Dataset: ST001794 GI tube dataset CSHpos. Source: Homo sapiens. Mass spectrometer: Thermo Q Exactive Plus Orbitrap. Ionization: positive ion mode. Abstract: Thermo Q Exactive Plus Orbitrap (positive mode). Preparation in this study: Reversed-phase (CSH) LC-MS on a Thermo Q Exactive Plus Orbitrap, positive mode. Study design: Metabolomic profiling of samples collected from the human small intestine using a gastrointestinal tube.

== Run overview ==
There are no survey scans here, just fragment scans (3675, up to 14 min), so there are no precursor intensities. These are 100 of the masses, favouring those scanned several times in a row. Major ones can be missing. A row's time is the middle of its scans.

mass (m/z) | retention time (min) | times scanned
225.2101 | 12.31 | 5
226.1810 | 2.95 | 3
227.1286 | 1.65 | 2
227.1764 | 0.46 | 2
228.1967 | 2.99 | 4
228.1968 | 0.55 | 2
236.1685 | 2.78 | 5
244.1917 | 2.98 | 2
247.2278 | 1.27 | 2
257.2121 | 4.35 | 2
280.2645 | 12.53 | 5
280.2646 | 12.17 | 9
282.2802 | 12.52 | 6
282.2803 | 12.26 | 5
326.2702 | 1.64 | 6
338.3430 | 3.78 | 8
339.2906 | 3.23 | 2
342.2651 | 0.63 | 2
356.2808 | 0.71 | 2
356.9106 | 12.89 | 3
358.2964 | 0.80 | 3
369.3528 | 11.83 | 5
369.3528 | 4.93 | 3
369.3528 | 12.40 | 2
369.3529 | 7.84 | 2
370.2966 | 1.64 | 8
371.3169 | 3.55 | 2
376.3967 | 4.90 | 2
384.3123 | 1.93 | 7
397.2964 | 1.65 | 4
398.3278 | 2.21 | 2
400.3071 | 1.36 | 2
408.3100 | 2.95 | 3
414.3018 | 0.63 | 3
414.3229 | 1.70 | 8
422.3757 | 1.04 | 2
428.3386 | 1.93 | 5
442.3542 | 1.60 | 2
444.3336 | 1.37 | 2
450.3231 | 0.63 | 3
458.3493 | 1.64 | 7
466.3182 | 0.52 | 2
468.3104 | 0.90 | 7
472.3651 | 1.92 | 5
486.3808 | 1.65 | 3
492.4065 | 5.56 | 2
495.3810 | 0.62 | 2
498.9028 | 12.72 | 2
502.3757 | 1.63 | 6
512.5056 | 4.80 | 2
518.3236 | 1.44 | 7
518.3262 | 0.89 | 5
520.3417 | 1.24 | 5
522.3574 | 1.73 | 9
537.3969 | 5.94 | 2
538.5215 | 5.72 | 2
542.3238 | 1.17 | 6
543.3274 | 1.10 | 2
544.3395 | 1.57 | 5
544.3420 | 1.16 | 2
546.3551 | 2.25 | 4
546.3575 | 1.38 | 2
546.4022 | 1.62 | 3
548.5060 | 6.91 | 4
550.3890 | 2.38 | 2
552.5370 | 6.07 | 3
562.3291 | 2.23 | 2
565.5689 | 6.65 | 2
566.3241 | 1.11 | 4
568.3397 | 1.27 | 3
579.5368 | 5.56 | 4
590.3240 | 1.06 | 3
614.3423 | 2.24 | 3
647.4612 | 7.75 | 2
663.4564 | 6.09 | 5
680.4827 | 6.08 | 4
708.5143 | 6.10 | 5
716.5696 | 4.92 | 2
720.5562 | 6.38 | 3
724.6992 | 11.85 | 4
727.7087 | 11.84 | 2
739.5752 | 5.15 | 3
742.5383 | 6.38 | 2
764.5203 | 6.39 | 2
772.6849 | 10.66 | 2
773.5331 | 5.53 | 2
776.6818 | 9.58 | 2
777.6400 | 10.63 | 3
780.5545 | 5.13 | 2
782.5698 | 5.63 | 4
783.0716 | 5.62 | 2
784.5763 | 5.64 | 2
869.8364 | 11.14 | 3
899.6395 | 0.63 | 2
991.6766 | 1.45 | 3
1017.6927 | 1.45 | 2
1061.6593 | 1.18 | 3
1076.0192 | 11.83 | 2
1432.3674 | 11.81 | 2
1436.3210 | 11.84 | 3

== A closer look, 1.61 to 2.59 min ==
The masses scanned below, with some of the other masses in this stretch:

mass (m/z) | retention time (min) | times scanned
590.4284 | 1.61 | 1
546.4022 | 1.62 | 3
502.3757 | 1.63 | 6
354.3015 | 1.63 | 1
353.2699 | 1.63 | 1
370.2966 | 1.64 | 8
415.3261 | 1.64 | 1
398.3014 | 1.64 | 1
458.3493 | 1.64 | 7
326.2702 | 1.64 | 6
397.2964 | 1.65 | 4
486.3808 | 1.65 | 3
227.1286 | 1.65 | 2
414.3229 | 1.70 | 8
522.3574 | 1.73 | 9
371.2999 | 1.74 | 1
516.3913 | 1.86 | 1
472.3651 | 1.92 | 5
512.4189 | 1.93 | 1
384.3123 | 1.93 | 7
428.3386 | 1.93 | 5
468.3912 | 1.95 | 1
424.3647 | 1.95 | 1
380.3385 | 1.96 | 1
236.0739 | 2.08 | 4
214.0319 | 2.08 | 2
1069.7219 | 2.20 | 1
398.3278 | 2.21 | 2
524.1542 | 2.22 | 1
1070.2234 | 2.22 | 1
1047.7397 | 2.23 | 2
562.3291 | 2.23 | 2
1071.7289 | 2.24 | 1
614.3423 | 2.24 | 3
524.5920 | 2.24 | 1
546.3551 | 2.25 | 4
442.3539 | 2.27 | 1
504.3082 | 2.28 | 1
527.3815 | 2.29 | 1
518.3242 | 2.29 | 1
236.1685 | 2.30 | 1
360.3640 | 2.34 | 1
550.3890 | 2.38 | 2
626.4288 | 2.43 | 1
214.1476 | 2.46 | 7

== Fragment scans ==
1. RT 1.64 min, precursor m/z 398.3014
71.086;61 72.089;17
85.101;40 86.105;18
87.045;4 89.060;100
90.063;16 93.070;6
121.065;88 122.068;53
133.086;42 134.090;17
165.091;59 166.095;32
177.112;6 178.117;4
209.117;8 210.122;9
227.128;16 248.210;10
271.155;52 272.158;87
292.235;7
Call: Small ions: 133.086 C6H13O3+, 121.065 C8H9O+, 93.070 C7H9+, 89.060 C4H9O2+, 85.101 C6H13+, 71.086 C5H11+. Often a marker: 133.086 (polyethylene glycol unit), 89.060 (polyethylene glycol unit); isomers are possible.

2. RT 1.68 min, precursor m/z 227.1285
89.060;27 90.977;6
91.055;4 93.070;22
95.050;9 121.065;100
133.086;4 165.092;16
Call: Likely 2-[2-(2-phenoxyethoxy)ethoxy]ethanol, OCCOCCOCCOc1ccccc1 (C12H18O4, [M+H]+). Likely class: Phenol ethers.
Chance of each structure for C12H18O4 [M+H]+:
  2-[2-(2-phenoxyethoxy)ethoxy]ethanol, OCCOCCOCCOc1ccccc1: 0.75
  none of these: 0.25
Peak assignments:
  165.092 C10H13O2+
  133.086 C6H13O3+
  121.065 C8H9O+
  95.050 C6H7O+
  93.070 C7H9+
  91.055 C7H7+
  89.060 C4H9O2+

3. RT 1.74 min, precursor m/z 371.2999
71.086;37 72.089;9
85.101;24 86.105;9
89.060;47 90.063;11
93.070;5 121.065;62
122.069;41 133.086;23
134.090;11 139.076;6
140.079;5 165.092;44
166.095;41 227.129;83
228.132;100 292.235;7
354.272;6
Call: Ion C21H40NO4+, likely [M+NH4]+ of C21H36O4; structure open. Likely class: Phenol ethers. The selected precursor is its M+1 isotope peak.

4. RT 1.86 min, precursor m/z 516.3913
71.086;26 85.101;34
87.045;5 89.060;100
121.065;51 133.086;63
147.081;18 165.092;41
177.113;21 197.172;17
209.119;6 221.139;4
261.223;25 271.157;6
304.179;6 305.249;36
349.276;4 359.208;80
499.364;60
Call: [M+NH4]+ of C28H50O7; a weak lead is CCCCCCCCCCc1ccc(OCCOCCOCCOCCOCCOCCO)cc1 or something close to it.
Chance of each structure for C28H50O7 [M+NH4]+:
  CCCCCCCCCCc1ccc(OCCOCCOCCOCCOCCOCCO)cc1: 0.30
  CCCCCCCC(C)(C)c1ccc(OCCOCCOCCOCCOCCOCCO)cc1 (in silico): 0.03
  none of these: 0.67
Peak assignments:
  499.364 C28H51O7+
  359.208 C18H31O7+
  261.223 C18H29O+
  209.119 C12H17O3+
  165.092 C10H13O2+
  147.081 C10H11O+
  121.065 C8H9O+
  87.045 C4H7O2+
  85.101 C6H13+
  71.086 C5H11+

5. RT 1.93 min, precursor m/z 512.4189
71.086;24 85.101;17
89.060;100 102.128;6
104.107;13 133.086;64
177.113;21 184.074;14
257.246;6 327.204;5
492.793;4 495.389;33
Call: [M+NH4]+ of C26H54O8; a weak lead is Dodecylheptaglycol, CCCCCCCCCCCCOCCOCCOCCOCCOCCOCCOCCO or something close to it. Likely class: Organooxygen compounds.
Peak assignments:
  177.113 C8H17O4+
  133.086 C6H13O3+
  89.060 C4H9O2+
  85.101 C6H13+
  71.086 C5H11+

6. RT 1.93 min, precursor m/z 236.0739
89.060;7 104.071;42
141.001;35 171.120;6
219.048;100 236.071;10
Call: Precursor loses NH3 to 219.048. Small ions: 104.071 C4H10NO2+.

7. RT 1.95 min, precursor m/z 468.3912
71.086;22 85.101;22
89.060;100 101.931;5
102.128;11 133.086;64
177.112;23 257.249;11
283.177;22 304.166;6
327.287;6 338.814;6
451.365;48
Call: [M+NH4]+ of C24H50O7; a weak lead is Hexaethylene glycol monododecyl ether, CCCCCCCCCCCCOCCOCCOCCOCCOCCOCCO or something close to it.
Peak assignments:
  451.365 C24H51O7+
  257.249 C16H33O2+
  85.101 C6H13+
  71.086 C5H11+

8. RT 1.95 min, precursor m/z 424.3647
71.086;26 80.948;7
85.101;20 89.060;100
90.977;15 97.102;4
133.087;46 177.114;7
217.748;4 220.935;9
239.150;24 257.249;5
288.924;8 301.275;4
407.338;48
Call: [M+NH4]+ of C22H46O6; a weak lead is Laureth-5, CCCCCCCCCCCCOCCOCCOCCOCCOCCO or something close to it.
Peak assignments:
  407.338 C22H47O6+
  239.150 C10H23O6+
  97.102 C7H13+
  85.101 C6H13+
  71.086 C5H11+

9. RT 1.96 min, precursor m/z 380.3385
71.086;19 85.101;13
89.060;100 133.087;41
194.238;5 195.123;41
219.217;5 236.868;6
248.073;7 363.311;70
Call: [M+NH4]+ of C20H42O5; probably 3,6,9,12-Tetraoxatetracosan-1-ol, CCCCCCCCCCCCOCCOCCOCCOCCO or a near isomer.
Peak assignments:
  363.311 C20H43O5+
  195.123 C8H19O5+
  85.101 C6H13+
  71.086 C5H11+

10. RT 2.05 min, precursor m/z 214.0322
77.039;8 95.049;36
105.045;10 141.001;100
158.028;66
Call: No confident match or formula.

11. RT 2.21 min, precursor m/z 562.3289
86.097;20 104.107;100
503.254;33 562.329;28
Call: A weak lead: LPC 18:0, C26H54NO7P, [M+K]+.
Peak assignments:
  562.329 C26H54KNO7P+ (precursor)
  503.254 C23H45KO7P+
  104.107 C5H14NO+
  86.097 C5H12N+

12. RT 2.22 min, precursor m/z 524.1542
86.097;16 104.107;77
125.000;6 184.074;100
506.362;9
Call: Small ions: 104.107 C5H14NO+, 86.097 C5H12N+. Often a marker: 104.107 (choline); isomers are possible. Ranked ion formulas (unconfirmed): C25H27NNaO10+, score 0.32.

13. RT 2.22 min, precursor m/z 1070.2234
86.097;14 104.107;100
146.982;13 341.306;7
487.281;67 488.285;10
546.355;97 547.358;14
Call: Small ions: 104.107 C5H14NO+, 86.097 C5H12N+. Often a marker: 104.107 (choline); isomers are possible.

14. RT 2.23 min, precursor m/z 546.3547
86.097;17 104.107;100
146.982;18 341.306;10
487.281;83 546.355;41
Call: Appears at about the same time as scan 11, and the two masses fit one molecule, C26H54NO7P, as [M+K]+ there and [M+Na]+ here. [M+Na]+ of LPC 18:0, C26H54NO7P; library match, given at the level the spectrum supports. The spectrum gives chain length, not branching or attachment site.
Peak assignments:
  546.355 C26H54NNaO7P+ (precursor)
  487.281 C23H45NaO7P+
  341.306 C21H41O3+
  146.982 C2H5NaO4P+
  104.107 C5H14NO+
  86.097 C5H12N+

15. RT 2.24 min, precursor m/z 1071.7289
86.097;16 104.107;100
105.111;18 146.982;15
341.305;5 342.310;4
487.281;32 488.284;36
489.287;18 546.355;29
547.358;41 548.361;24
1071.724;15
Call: The ion is C52H108N2NaO14P2+. The selected precursor is its M+2 isotope peak.

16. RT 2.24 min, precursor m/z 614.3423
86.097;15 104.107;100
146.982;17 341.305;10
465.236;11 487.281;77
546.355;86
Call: Small ions: 104.107 C5H14NO+, 86.097 C5H12N+. Often a marker: 104.107 (choline); isomers are possible.

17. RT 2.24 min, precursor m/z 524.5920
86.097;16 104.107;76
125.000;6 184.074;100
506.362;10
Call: Small ions: 104.107 C5H14NO+, 86.097 C5H12N+. Often a marker: 104.107 (choline); isomers are possible.

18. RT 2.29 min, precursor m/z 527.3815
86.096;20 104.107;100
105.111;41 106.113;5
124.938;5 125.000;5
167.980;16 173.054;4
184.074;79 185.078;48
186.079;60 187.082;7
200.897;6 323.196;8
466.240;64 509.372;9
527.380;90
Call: Small ions: 104.107 C5H14NO+, 86.096 C5H12N+. Often a marker: 104.107 (choline); isomers are possible.

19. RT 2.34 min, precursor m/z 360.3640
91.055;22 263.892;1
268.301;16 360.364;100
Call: [M]+ of C25H46N; probably Cetalkonium, CCCCCCCCCCCCCCCC[N+](C)(C)Cc1ccccc1 or a near isomer. Likely class: Benzene and substituted derivatives.
Chance of each structure for C25H46N [M]+:
  Cetalkonium, CCCCCCCCCCCCCCCC[N+](C)(C)Cc1ccccc1: 0.29
  none of these: 0.71
Peak assignments:
  360.364 C25H46N+ (precursor)
  268.301 C18H38N+
  91.055 C7H7+

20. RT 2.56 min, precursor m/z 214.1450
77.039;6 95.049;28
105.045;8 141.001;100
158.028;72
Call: Small ions: 95.049 C6H7O+.

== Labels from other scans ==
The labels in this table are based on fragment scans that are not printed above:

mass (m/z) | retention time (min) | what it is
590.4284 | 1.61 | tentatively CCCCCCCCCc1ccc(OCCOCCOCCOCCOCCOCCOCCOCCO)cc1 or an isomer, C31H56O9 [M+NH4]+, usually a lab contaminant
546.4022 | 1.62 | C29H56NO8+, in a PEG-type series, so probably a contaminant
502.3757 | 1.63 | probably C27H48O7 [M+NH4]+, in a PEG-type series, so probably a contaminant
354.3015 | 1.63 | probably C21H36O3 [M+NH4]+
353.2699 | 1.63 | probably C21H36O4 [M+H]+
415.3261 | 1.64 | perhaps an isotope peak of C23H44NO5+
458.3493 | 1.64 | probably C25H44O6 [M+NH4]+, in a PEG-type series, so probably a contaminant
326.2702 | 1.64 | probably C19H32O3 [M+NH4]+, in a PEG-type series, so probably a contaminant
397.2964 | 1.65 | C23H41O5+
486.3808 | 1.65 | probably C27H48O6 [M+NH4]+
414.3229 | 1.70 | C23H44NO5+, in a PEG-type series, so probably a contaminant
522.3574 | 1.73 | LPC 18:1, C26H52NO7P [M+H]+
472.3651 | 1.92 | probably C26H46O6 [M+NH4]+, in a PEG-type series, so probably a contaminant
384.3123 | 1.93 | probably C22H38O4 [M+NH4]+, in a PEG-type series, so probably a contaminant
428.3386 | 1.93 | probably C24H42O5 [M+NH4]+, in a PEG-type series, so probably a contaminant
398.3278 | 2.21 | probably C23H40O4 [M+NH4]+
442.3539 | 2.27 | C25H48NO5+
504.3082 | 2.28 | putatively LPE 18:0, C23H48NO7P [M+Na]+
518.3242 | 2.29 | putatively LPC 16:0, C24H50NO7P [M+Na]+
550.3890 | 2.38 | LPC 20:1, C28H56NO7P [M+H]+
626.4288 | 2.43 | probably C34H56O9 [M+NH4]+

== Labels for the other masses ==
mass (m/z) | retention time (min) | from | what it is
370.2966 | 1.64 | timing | probably [M+NH4]+ of the molecule that gives 353.2699 (C21H36O4)
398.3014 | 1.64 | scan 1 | not assigned
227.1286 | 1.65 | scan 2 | likely 2-[2-(2-phenoxyethoxy)ethoxy]ethanol, C12H18O4 [M+H]+, usually a lab contaminant
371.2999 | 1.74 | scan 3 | perhaps an isotope peak of C21H40NO4+
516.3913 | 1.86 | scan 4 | tentatively CCCCCCCCCCc1ccc(OCCOCCOCCOCCOCCOCCO)cc1 or an isomer, C28H50O7 [M+NH4]+, usually a lab contaminant
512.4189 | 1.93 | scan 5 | tentatively Dodecylheptaglycol or an isomer, C26H54O8 [M+NH4]+, usually a lab contaminant
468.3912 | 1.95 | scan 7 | tentatively Hexaethylene glycol monododecyl ether or an isomer, C24H50O7 [M+NH4]+, usually a lab contaminant
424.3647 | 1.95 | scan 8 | tentatively Laureth-5 or an isomer, C22H46O6 [M+NH4]+, usually a lab contaminant
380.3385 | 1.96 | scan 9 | likely 3,6,9,12-Tetraoxatetracosan-1-ol or an isomer, C20H42O5 [M+NH4]+, usually a lab contaminant
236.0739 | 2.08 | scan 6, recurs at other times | not assigned (perhaps background, or a peak's tail)
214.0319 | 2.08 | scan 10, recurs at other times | not assigned (perhaps background, or a peak's tail)
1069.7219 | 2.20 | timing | probably [2M+Na]+ of the molecule that gives 546.3551 (putatively LPC 18:0)
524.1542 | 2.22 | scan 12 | not assigned
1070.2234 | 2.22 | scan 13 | not assigned
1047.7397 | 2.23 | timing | probably [2M+H]+ of the molecule that gives 546.3551 (putatively LPC 18:0)
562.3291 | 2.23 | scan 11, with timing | probably [M+K]+ of the molecule that gives 546.3551 (putatively LPC 18:0)
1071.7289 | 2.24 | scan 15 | perhaps an isotope peak of C52H108N2NaO14P2+
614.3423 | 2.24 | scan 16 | not assigned
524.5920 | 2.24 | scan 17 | not assigned
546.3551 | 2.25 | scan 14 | putatively LPC 18:0, C26H54NO7P [M+Na]+
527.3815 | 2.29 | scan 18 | not assigned
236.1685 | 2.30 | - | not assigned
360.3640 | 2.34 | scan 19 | likely Cetalkonium or an isomer, C25H46N [M]+, usually a lab contaminant
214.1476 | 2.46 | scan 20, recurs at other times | not assigned (perhaps background, or a peak's tail)

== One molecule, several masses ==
- At 1.63 min, 2 masses probably come from one molecule, C21H36O4: 353.2699 [M+H]+ and 370.2966 [M+NH4]+.
- At 2.25 min, 4 masses probably come from one molecule, putatively LPC 18:0 (C26H54NO7P): 546.3551 [M+Na]+, 562.3291 [M+K]+, 1047.7397 [2M+H]+ and 1069.7219 [2M+Na]+.